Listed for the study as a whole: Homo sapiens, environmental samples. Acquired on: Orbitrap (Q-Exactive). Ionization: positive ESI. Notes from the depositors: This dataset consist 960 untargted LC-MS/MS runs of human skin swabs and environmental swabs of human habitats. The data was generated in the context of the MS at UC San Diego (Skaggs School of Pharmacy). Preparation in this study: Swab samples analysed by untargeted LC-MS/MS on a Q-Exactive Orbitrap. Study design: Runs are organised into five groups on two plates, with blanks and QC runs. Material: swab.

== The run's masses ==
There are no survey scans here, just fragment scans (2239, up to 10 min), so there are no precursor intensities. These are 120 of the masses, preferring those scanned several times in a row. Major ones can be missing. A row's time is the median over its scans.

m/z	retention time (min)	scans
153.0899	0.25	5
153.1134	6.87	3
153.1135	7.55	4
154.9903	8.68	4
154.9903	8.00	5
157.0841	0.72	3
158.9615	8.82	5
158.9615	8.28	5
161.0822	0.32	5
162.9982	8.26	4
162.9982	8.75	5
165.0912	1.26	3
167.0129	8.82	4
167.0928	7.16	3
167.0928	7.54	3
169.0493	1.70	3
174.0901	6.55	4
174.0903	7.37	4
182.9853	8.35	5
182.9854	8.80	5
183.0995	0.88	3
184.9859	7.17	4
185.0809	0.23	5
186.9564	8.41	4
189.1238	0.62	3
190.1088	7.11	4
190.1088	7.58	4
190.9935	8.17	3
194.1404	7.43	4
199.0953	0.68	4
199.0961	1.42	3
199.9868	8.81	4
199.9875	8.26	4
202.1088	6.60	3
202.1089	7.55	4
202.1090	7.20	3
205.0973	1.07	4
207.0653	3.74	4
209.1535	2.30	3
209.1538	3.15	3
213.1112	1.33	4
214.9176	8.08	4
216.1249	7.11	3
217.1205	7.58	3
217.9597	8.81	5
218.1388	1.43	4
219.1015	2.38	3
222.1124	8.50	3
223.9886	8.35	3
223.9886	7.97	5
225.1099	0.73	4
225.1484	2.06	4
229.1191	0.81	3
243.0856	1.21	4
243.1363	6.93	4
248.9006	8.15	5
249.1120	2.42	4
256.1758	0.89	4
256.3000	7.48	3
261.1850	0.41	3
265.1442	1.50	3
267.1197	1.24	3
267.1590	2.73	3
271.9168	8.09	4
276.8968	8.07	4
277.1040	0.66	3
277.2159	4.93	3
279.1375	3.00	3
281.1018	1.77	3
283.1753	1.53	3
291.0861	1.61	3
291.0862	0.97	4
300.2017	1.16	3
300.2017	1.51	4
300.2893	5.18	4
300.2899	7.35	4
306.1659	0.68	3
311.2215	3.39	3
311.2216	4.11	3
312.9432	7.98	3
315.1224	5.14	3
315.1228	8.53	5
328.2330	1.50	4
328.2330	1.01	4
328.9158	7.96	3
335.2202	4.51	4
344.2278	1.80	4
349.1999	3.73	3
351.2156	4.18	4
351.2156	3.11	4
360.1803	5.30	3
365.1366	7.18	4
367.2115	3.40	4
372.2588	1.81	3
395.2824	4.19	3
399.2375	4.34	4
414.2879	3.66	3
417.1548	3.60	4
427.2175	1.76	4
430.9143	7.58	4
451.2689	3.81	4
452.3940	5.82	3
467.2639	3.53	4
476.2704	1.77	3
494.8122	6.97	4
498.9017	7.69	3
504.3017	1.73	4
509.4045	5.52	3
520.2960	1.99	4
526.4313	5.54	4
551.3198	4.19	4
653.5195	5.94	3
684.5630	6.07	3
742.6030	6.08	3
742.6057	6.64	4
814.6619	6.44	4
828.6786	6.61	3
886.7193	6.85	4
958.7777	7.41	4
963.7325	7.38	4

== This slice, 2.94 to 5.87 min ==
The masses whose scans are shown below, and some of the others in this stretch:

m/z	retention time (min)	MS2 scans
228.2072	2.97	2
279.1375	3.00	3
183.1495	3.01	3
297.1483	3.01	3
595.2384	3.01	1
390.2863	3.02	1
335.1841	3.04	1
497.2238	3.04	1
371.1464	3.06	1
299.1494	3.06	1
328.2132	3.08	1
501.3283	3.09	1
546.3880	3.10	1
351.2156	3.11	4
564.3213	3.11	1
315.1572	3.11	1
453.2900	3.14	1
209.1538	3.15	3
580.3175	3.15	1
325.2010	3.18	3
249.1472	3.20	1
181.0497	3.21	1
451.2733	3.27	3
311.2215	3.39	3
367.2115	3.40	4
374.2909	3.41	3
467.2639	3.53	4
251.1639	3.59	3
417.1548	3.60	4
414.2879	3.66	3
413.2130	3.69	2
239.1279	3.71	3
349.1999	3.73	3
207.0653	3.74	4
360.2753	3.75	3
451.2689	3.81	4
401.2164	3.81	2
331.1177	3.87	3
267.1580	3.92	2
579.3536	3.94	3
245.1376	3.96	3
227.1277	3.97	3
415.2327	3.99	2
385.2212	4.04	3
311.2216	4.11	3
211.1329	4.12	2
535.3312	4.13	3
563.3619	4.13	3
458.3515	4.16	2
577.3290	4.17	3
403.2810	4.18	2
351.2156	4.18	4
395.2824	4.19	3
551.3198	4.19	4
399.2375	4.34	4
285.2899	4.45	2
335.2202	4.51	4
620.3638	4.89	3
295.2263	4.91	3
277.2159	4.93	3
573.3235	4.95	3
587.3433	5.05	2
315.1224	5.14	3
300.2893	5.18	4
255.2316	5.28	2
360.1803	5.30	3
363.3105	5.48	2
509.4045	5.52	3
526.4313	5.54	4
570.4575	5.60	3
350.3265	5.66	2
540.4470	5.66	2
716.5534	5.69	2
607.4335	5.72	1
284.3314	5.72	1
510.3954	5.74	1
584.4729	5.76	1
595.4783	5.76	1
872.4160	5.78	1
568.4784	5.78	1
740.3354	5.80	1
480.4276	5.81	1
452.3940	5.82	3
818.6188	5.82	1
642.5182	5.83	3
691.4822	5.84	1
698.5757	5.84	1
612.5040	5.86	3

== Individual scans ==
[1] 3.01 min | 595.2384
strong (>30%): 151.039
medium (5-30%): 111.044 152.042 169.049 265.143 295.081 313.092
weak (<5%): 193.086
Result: Tentative composition C29H39O13+. (p = 0.81).
Assigned peaks:
  111.044 C6H7O2+
  151.039 C8H7O3+
  169.049 C8H9O4+
  193.086 C11H13O3+
  265.143 C15H21O4+
  295.081 C14H15O7+
  313.092 C14H17O8+

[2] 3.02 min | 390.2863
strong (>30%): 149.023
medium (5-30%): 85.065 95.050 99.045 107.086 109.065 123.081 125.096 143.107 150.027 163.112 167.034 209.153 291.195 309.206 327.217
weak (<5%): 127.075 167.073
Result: Small ions: 143.107 C8H15O2+, 125.096 C8H13O+, 123.081 C8H11O+, 109.065 C7H9O+, 107.086 C8H11+, 99.045 C5H7O2+, 95.050 C6H7O+, 85.065 C5H9O+.

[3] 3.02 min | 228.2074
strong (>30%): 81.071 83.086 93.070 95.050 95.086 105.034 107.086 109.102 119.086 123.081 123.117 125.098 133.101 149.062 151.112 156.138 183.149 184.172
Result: Tentative composition C12H26N3O+. A better scan would help confirm this.

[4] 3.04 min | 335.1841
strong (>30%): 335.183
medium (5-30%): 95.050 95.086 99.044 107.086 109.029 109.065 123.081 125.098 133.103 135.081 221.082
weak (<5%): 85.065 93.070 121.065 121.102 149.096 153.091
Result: Likely formula C17H28O5 ([M+Na]+, ion C17H28NaO5+). A better scan would help confirm this. (p = 0.70).
Assigned peaks:
  85.065 C5H9O+
  93.070 C7H9+
  95.050 C6H7O+
  95.086 C7H11+
  99.044 C5H7O2+
  107.086 C8H11+
  109.029 C6H5O2+
  109.065 C7H9O+
  121.065 C8H9O+
  121.102 C9H13+
  123.081 C8H11O+
  135.081 C9H11O+
  149.096 C10H13O+
  153.091 C9H13O2+
  335.183 C17H28NaO5+ (precursor)

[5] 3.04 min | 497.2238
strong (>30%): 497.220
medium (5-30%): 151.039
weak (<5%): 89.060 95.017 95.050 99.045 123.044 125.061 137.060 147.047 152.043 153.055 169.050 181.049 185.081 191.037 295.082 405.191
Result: Small ions: 123.044 C7H7O2+, 99.045 C5H7O2+, 95.050 C6H7O+, 89.060 C4H9O2+.

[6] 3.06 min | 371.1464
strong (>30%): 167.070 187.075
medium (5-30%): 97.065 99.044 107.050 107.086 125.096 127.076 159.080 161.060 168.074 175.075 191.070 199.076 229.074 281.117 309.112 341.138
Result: Probably not a sample metabolite as such: calcium adduct ion, CaC13H28N2O6Na+. (p = 0.51)

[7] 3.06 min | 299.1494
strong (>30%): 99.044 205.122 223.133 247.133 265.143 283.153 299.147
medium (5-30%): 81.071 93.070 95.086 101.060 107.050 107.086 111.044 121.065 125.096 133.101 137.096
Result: Tentative composition C15H23O6+. A better scan would help confirm this. (p = 0.90).
Assigned peaks:
  81.071 C6H9+
  93.070 C7H9+
  95.086 C7H11+
  99.044 C5H7O2+
  101.060 C5H9O2+
  107.050 C7H7O+
  107.086 C8H11+
  111.044 C6H7O2+
  121.065 C8H9O+
  125.096 C8H13O+
  133.101 C10H13+
  137.096 C9H13O+
  205.122 C13H17O2+ loss of C2H6O4
  223.133 C13H19O3+ loss of C2H4O3
  299.147 C15H23O6+ (precursor)

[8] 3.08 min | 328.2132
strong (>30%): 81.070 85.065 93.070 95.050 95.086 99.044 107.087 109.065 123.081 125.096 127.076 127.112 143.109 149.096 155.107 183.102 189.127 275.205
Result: Tentative composition C17H30NO5+. Possibly formed in the source. (p = 0.60).
Assigned peaks:
  81.070 C6H9+
  85.065 C5H9O+
  93.070 C7H9+
  95.050 C6H7O+
  95.086 C7H11+
  99.044 C5H7O2+
  109.065 C7H9O+
  123.081 C8H11O+
  125.096 C8H13O+
  127.076 C7H11O2+
  127.112 C8H15O+
  149.096 C10H13O+
  155.107 C9H15O2+
  183.102 C10H15O3+

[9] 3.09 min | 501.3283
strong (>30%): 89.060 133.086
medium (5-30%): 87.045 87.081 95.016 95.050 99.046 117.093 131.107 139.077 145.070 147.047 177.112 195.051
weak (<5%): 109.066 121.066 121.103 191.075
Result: Tentative composition C23H49O11+. (p = 0.59).
Assigned peaks:
  87.045 C4H7O2+
  87.081 C5H11O+
  89.060 C4H9O2+
  95.050 C6H7O+
  131.107 C7H15O2+
  133.086 C6H13O3+
  177.112 C8H17O4+
  195.051 C6H11O7+
Chance of each structure for C23H48O11 [M+H]+:
  CCCOCCOCCOCCOCCOCCOCCOCCOCCOCCOCCO 15%
  CC(C)OCCOCCOCCOCCOCCOCCOCCOCCOCCOCCO 13%
  none of these 72%

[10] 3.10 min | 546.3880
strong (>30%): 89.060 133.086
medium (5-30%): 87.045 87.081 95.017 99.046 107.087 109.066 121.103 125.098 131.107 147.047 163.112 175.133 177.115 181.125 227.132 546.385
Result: Tentative composition C25H56NO11+. (p = 0.78). Likely class: Organooxygen compounds.
Assigned peaks:
  87.045 C4H7O2+
  87.081 C5H11O+
  89.060 C4H9O2+
  131.107 C7H15O2+
  133.086 C6H13O3+
  163.112 C11H15O+
  175.133 C9H19O3+
  177.115 C11H15NO+•
  546.385 C25H56NO11+ (precursor)

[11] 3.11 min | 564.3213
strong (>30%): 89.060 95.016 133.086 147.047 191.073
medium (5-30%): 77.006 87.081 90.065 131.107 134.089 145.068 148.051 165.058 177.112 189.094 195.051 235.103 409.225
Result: Tentative composition C27H50NO9S+. This spectrum alone may not be enough to confirm it. (p = 0.57).
Assigned peaks:
  77.006 C2H5OS+
  87.081 C5H11O+
  89.060 C4H9O2+
  95.016 C2H7O2S+
  131.107 C7H15O2+
  133.086 C6H13O3+
  145.068 C7H13OS+
  147.047 C6H11O2S+
  165.058 C6H13O3S+
  177.112 C8H17O4+
  189.094 C9H17O2S+
  195.051 C6H11O7+
  409.225 C19H37O7S+

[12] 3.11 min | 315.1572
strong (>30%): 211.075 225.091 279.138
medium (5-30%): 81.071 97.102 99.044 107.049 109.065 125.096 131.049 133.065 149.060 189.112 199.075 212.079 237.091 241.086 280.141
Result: Precursor loses 2 H2O to 279.138. Small ions: 125.096 C8H13O+, 109.065 C7H9O+, 107.049 C7H7O+, 99.044 C5H7O2+, 97.102 C7H13+, 81.071 C6H9+.

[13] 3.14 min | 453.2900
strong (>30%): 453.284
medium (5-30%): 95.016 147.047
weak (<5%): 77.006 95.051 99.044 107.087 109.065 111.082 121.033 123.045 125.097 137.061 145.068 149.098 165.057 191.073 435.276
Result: Small ions: 125.097 C8H13O+, 109.065 C7H9O+, 99.044 C5H7O2+.

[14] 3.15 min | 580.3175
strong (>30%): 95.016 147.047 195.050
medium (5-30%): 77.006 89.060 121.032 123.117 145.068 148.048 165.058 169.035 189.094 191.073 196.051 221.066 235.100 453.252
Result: Small ions: 123.117 C9H15+, 89.060 C4H9O2+.

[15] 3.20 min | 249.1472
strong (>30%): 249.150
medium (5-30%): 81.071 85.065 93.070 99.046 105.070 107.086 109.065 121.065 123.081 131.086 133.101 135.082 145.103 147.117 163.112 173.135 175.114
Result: Tentative composition C15H21O3+. A better scan would help confirm this. (p = 0.76).
Assigned peaks:
  81.071 C6H9+
  85.065 C5H9O+
  93.070 C7H9+
  105.070 C8H9+
  107.086 C8H11+
  109.065 C7H9O+
  121.065 C8H9O+
  123.081 C8H11O+
  131.086 C10H11+
  133.101 C10H13+
  147.117 C11H15+
  163.112 C11H15O+ loss of C4H6O2
  249.150 C15H21O3+ (precursor)

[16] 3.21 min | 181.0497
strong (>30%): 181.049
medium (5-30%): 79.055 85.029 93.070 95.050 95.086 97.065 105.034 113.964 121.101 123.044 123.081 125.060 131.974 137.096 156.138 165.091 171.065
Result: The ion is C9H9O4+.

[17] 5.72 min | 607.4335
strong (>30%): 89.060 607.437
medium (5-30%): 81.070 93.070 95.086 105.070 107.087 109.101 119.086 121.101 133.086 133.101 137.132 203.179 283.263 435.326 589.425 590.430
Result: Precursor loses H2O to 589.425. Small ions: 137.132 C10H17+, 133.101 C10H13+, 133.086 C6H13O3+, 121.101 C9H13+, 119.086 C9H11+, 109.101 C8H13+, 105.070 C8H9+, 95.086 C7H11+, 93.070 C7H9+, 89.060 C4H9O2+, 81.070 C6H9+.

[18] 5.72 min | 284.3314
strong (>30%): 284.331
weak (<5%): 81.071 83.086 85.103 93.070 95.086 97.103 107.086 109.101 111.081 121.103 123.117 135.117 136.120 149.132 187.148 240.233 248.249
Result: The ion is C19H42N+. A better scan would help confirm this.

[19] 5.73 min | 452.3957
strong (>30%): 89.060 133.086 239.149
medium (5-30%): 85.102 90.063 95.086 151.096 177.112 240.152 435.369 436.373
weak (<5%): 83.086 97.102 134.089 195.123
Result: Likely CCCCCCCCCCCCCCOCCOCCOCCOCCOCCO or a close isomer (C24H50O6, [M+NH4]+). (p = 0.72).
Assigned peaks:
  83.086 C6H11+
  85.102 C6H13+
  95.086 C7H11+
  97.102 C7H13+
  151.096 C6H15O4+
  195.123 C8H19O5+
  239.149 C10H23O6+
  435.369 C24H51O6+ loss of NH3

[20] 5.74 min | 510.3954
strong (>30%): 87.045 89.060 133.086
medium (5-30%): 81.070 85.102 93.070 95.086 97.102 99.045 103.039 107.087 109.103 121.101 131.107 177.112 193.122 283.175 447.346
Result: Small ions: 133.086 C6H13O3+, 131.107 C7H15O2+, 121.101 C9H13+, 103.039 C4H7O3+, 99.045 C5H7O2+, 97.102 C7H13+, 95.086 C7H11+, 93.070 C7H9+, 89.060 C4H9O2+, 87.045 C4H7O2+, 85.102 C6H13+, 81.070 C6H9+.

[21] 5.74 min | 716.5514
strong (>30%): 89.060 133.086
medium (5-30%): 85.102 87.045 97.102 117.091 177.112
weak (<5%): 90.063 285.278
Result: [M+NH4]+ of C36H74O12; a weak lead is CCCCCCCCCCCCCCOCCOCCOCCOCCOCCOCCOCCOCCOCCOCCOCCO or something close to it. (p = 0.69). Likely class: Organooxygen compounds.
Assigned peaks:
  85.102 C6H13+
  87.045 C4H7O2+
  89.060 C4H9O2+
  97.102 C7H13+
  117.091 C6H13O2+
  133.086 C6H13O3+
  177.112 C8H17O4+
  285.278 C18H37O2+

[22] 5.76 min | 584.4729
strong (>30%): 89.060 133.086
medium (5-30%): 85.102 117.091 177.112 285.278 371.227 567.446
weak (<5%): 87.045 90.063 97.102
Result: [M+NH4]+ of C30H62O9; a weak lead is CCCCCCCCCCCCCCOCCOCCOCCOCCOCCOCCOCCOCCO or something close to it. (p = 0.65). Likely class: Organooxygen compounds.
Assigned peaks:
  85.102 C6H13+
  87.045 C4H7O2+
  89.060 C4H9O2+
  97.102 C7H13+
  117.091 C6H13O2+
  133.086 C6H13O3+
  177.112 C8H17O4+
  285.278 C18H37O2+
  371.227 C16H35O9+
  567.446 C30H63O9+ loss of NH3

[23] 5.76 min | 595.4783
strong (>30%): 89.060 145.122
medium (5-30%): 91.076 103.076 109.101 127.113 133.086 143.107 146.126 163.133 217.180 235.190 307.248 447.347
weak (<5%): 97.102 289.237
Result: Likely formula C32H66O9 ([M+H]+, ion C32H67O9+). (p = 0.77). Likely class: Organooxygen compounds.
Assigned peaks:
  91.076 C4H11O2+
  97.102 C7H13+
  103.076 C5H11O2+
  109.101 C8H13+
  143.107 C8H15O2+
  145.122 C8H17O2+
  163.133 C8H19O3+
  217.180 C12H25O3+
  235.190 C12H27O4+
  289.237 C16H33O4+
  307.248 C16H35O5+

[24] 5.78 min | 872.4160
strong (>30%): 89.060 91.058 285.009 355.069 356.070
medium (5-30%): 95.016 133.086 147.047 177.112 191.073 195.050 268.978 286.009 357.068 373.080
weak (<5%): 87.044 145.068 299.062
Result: Reads as siloxane background ion. A better scan would help confirm this. (p = 0.93)

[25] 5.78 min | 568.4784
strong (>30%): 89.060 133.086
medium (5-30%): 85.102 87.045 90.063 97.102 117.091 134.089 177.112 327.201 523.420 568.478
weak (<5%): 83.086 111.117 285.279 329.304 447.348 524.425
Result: [M+NH4]+ of C30H62O8; a weak lead is CCCCCCCCCCCCCCCCOCCOCCOCCOCCOCCOCCOCCO or something close to it. (p = 0.67). Likely class: Organooxygen compounds.
Assigned peaks:
  83.086 C6H11+
  85.102 C6H13+
  87.045 C4H7O2+
  97.102 C7H13+
  111.117 C8H15+
  117.091 C6H13O2+
  285.279 C18H37O2+
  327.201 C14H31O8+
  523.420 C28H59O8+ loss of C2H7N
  568.478 C30H66NO8+ (precursor)

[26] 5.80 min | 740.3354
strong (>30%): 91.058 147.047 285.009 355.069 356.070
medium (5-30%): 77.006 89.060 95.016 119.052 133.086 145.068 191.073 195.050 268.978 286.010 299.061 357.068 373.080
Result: Small ions: 133.086 C6H13O3+, 89.060 C4H9O2+.

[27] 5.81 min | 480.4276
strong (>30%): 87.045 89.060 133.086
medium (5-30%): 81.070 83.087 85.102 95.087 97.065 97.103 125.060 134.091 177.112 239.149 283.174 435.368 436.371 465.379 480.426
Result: Tentative composition C26H58NO6+. A better scan would help confirm this. (p = 0.61).
Assigned peaks:
  81.070 C6H9+
  85.102 C6H13+
  87.045 C4H7O2+
  97.065 C6H9O+
  125.060 C7H9O2+
  239.149 C10H23O6+
  435.368 C24H51O6+ loss of C2H7N
  480.426 C26H58NO6+ (precursor)
Chance of each structure for C26H54O6 [M+NH4]+:
  2-[2-[2-[2-(2-hexadecoxyethoxy)ethoxy]ethoxy]ethoxy]ethanol, CCCCCCCCCCCCCCCCOCCOCCOCCOCCOCCO 26%
  none of these 74%

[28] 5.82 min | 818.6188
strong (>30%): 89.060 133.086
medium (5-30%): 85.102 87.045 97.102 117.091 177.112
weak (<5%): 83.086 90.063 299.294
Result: [M+NH4]+ of C41H84O14; a weak lead is CCCCCCCCCCCCCCCOCCOCCOCCOCCOCCOCCOCCOCCOCCOCCOCCOCCOCCO or something close to it. (p = 0.50).
Assigned peaks:
  83.086 C6H11+
  85.102 C6H13+
  87.045 C4H7O2+
  89.060 C4H9O2+
  97.102 C7H13+
  117.091 C6H13O2+
  133.086 C6H13O3+
  177.112 C8H17O4+
  299.294 C19H39O2+

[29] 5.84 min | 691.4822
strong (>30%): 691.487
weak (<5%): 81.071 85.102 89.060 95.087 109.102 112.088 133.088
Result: Tentative composition C36H68NO11+. What was isolated is the M+1 isotope of that ion. (p = 0.55)

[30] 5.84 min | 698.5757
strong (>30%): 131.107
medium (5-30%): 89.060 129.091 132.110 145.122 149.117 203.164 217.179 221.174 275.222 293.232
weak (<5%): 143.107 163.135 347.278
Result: Small ions: 149.117 C7H17O3+, 131.107 C7H15O2+, 89.060 C4H9O2+.

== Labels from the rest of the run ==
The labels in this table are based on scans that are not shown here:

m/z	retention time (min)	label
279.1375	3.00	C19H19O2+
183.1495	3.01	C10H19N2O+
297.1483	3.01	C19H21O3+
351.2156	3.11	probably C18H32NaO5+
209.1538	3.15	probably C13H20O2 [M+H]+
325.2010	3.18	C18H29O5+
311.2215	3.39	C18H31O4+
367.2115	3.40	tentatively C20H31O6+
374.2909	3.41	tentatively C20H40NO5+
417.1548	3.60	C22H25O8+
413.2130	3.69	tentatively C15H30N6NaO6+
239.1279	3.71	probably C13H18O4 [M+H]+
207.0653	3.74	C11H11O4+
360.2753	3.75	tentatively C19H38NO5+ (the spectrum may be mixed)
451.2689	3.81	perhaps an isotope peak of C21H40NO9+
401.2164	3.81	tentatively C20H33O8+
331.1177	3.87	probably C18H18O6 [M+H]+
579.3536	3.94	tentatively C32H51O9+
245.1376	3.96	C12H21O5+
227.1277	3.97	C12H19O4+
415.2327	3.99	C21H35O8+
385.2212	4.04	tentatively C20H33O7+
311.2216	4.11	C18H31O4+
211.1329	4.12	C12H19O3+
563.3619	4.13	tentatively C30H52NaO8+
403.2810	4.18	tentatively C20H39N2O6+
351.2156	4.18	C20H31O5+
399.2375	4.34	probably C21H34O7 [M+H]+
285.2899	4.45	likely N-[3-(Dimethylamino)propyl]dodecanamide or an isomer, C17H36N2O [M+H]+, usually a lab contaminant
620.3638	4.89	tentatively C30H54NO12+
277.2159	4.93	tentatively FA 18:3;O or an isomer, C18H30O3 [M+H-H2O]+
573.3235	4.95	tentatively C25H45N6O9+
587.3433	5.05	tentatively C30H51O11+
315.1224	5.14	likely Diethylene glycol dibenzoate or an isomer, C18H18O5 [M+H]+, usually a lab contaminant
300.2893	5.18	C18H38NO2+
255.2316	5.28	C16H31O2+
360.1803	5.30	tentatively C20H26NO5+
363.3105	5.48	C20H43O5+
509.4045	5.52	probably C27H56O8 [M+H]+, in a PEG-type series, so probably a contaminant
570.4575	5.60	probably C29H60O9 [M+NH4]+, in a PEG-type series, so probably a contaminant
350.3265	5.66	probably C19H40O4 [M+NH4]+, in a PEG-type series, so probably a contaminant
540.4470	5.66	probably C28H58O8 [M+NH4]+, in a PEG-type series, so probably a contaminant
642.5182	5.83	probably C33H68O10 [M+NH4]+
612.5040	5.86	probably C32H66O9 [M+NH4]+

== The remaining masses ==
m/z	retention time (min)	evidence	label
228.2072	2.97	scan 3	tentatively C12H26N3O+
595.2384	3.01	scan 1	tentatively C29H39O13+
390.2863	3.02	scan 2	unknown
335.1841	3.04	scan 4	probably C17H28O5 [M+Na]+
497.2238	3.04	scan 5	unknown
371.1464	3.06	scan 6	probably a calcium adduct ion
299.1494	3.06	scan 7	tentatively C15H23O6+
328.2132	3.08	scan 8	tentatively C17H30NO5+
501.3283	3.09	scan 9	tentatively C23H49O11+
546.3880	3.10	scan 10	tentatively C25H56NO11+
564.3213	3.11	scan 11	tentatively C27H50NO9S+
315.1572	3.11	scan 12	unknown
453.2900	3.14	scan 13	unknown
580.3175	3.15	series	probably an ethoxylated polymer, one of a series 44.026 Da apart in neutral mass
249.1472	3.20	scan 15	tentatively C15H21O3+
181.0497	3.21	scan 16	probably C9H9O4+
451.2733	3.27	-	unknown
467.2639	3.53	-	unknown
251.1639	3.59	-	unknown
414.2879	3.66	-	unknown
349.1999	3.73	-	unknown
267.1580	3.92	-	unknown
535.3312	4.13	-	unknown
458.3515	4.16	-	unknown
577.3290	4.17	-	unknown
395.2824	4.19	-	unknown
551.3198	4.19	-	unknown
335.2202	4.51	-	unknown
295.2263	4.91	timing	probably [M+H]+ of the molecule that gives 277.2159 (tentatively FA 18:3;O or an isomer)
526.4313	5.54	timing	probably [M+NH4]+ of the molecule that gives 509.4045 (C27H56O8), in a PEG-type series, so probably a contaminant
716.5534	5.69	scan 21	tentatively CCCCCCCCCCCCCCOCCOCCOCCOCCOCCOCCOCCOCCOCCOCCOCCO or an isomer, C36H74O12 [M+NH4]+, usually a lab contaminant
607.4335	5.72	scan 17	unknown
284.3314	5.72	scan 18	probably C19H42N+
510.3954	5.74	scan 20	unknown
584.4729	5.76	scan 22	tentatively CCCCCCCCCCCCCCOCCOCCOCCOCCOCCOCCOCCOCCO or an isomer, C30H62O9 [M+NH4]+, usually a lab contaminant
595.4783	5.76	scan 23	probably C32H66O9 [M+H]+
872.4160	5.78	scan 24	probably a siloxane background ion
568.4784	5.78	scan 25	tentatively CCCCCCCCCCCCCCCCOCCOCCOCCOCCOCCOCCOCCO or an isomer, C30H62O8 [M+NH4]+, usually a lab contaminant
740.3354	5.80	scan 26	unknown
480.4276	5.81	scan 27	tentatively C26H58NO6+
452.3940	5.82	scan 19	likely CCCCCCCCCCCCCCOCCOCCOCCOCCOCCO or an isomer, C24H50O6 [M+NH4]+, usually a lab contaminant
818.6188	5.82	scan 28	tentatively CCCCCCCCCCCCCCCOCCOCCOCCOCCOCCOCCOCCOCCOCCOCCOCCOCCOCCO or an isomer, C41H84O14 [M+NH4]+, usually a lab contaminant
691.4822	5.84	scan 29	perhaps an isotope peak of C36H68NO11+
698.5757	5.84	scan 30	unknown

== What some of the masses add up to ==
- At 4.93 min, 2 masses probably come from one molecule, tentatively FA 18:3;O or an isomer (C18H30O3): 277.2159 [M+H-H2O]+ and 295.2263 [M+H]+.
- At 5.52 min, 2 masses probably come from one molecule, C27H56O8, in a PEG-type series, so probably a contaminant: 509.4045 [M+H]+ and 526.4313 [M+NH4]+.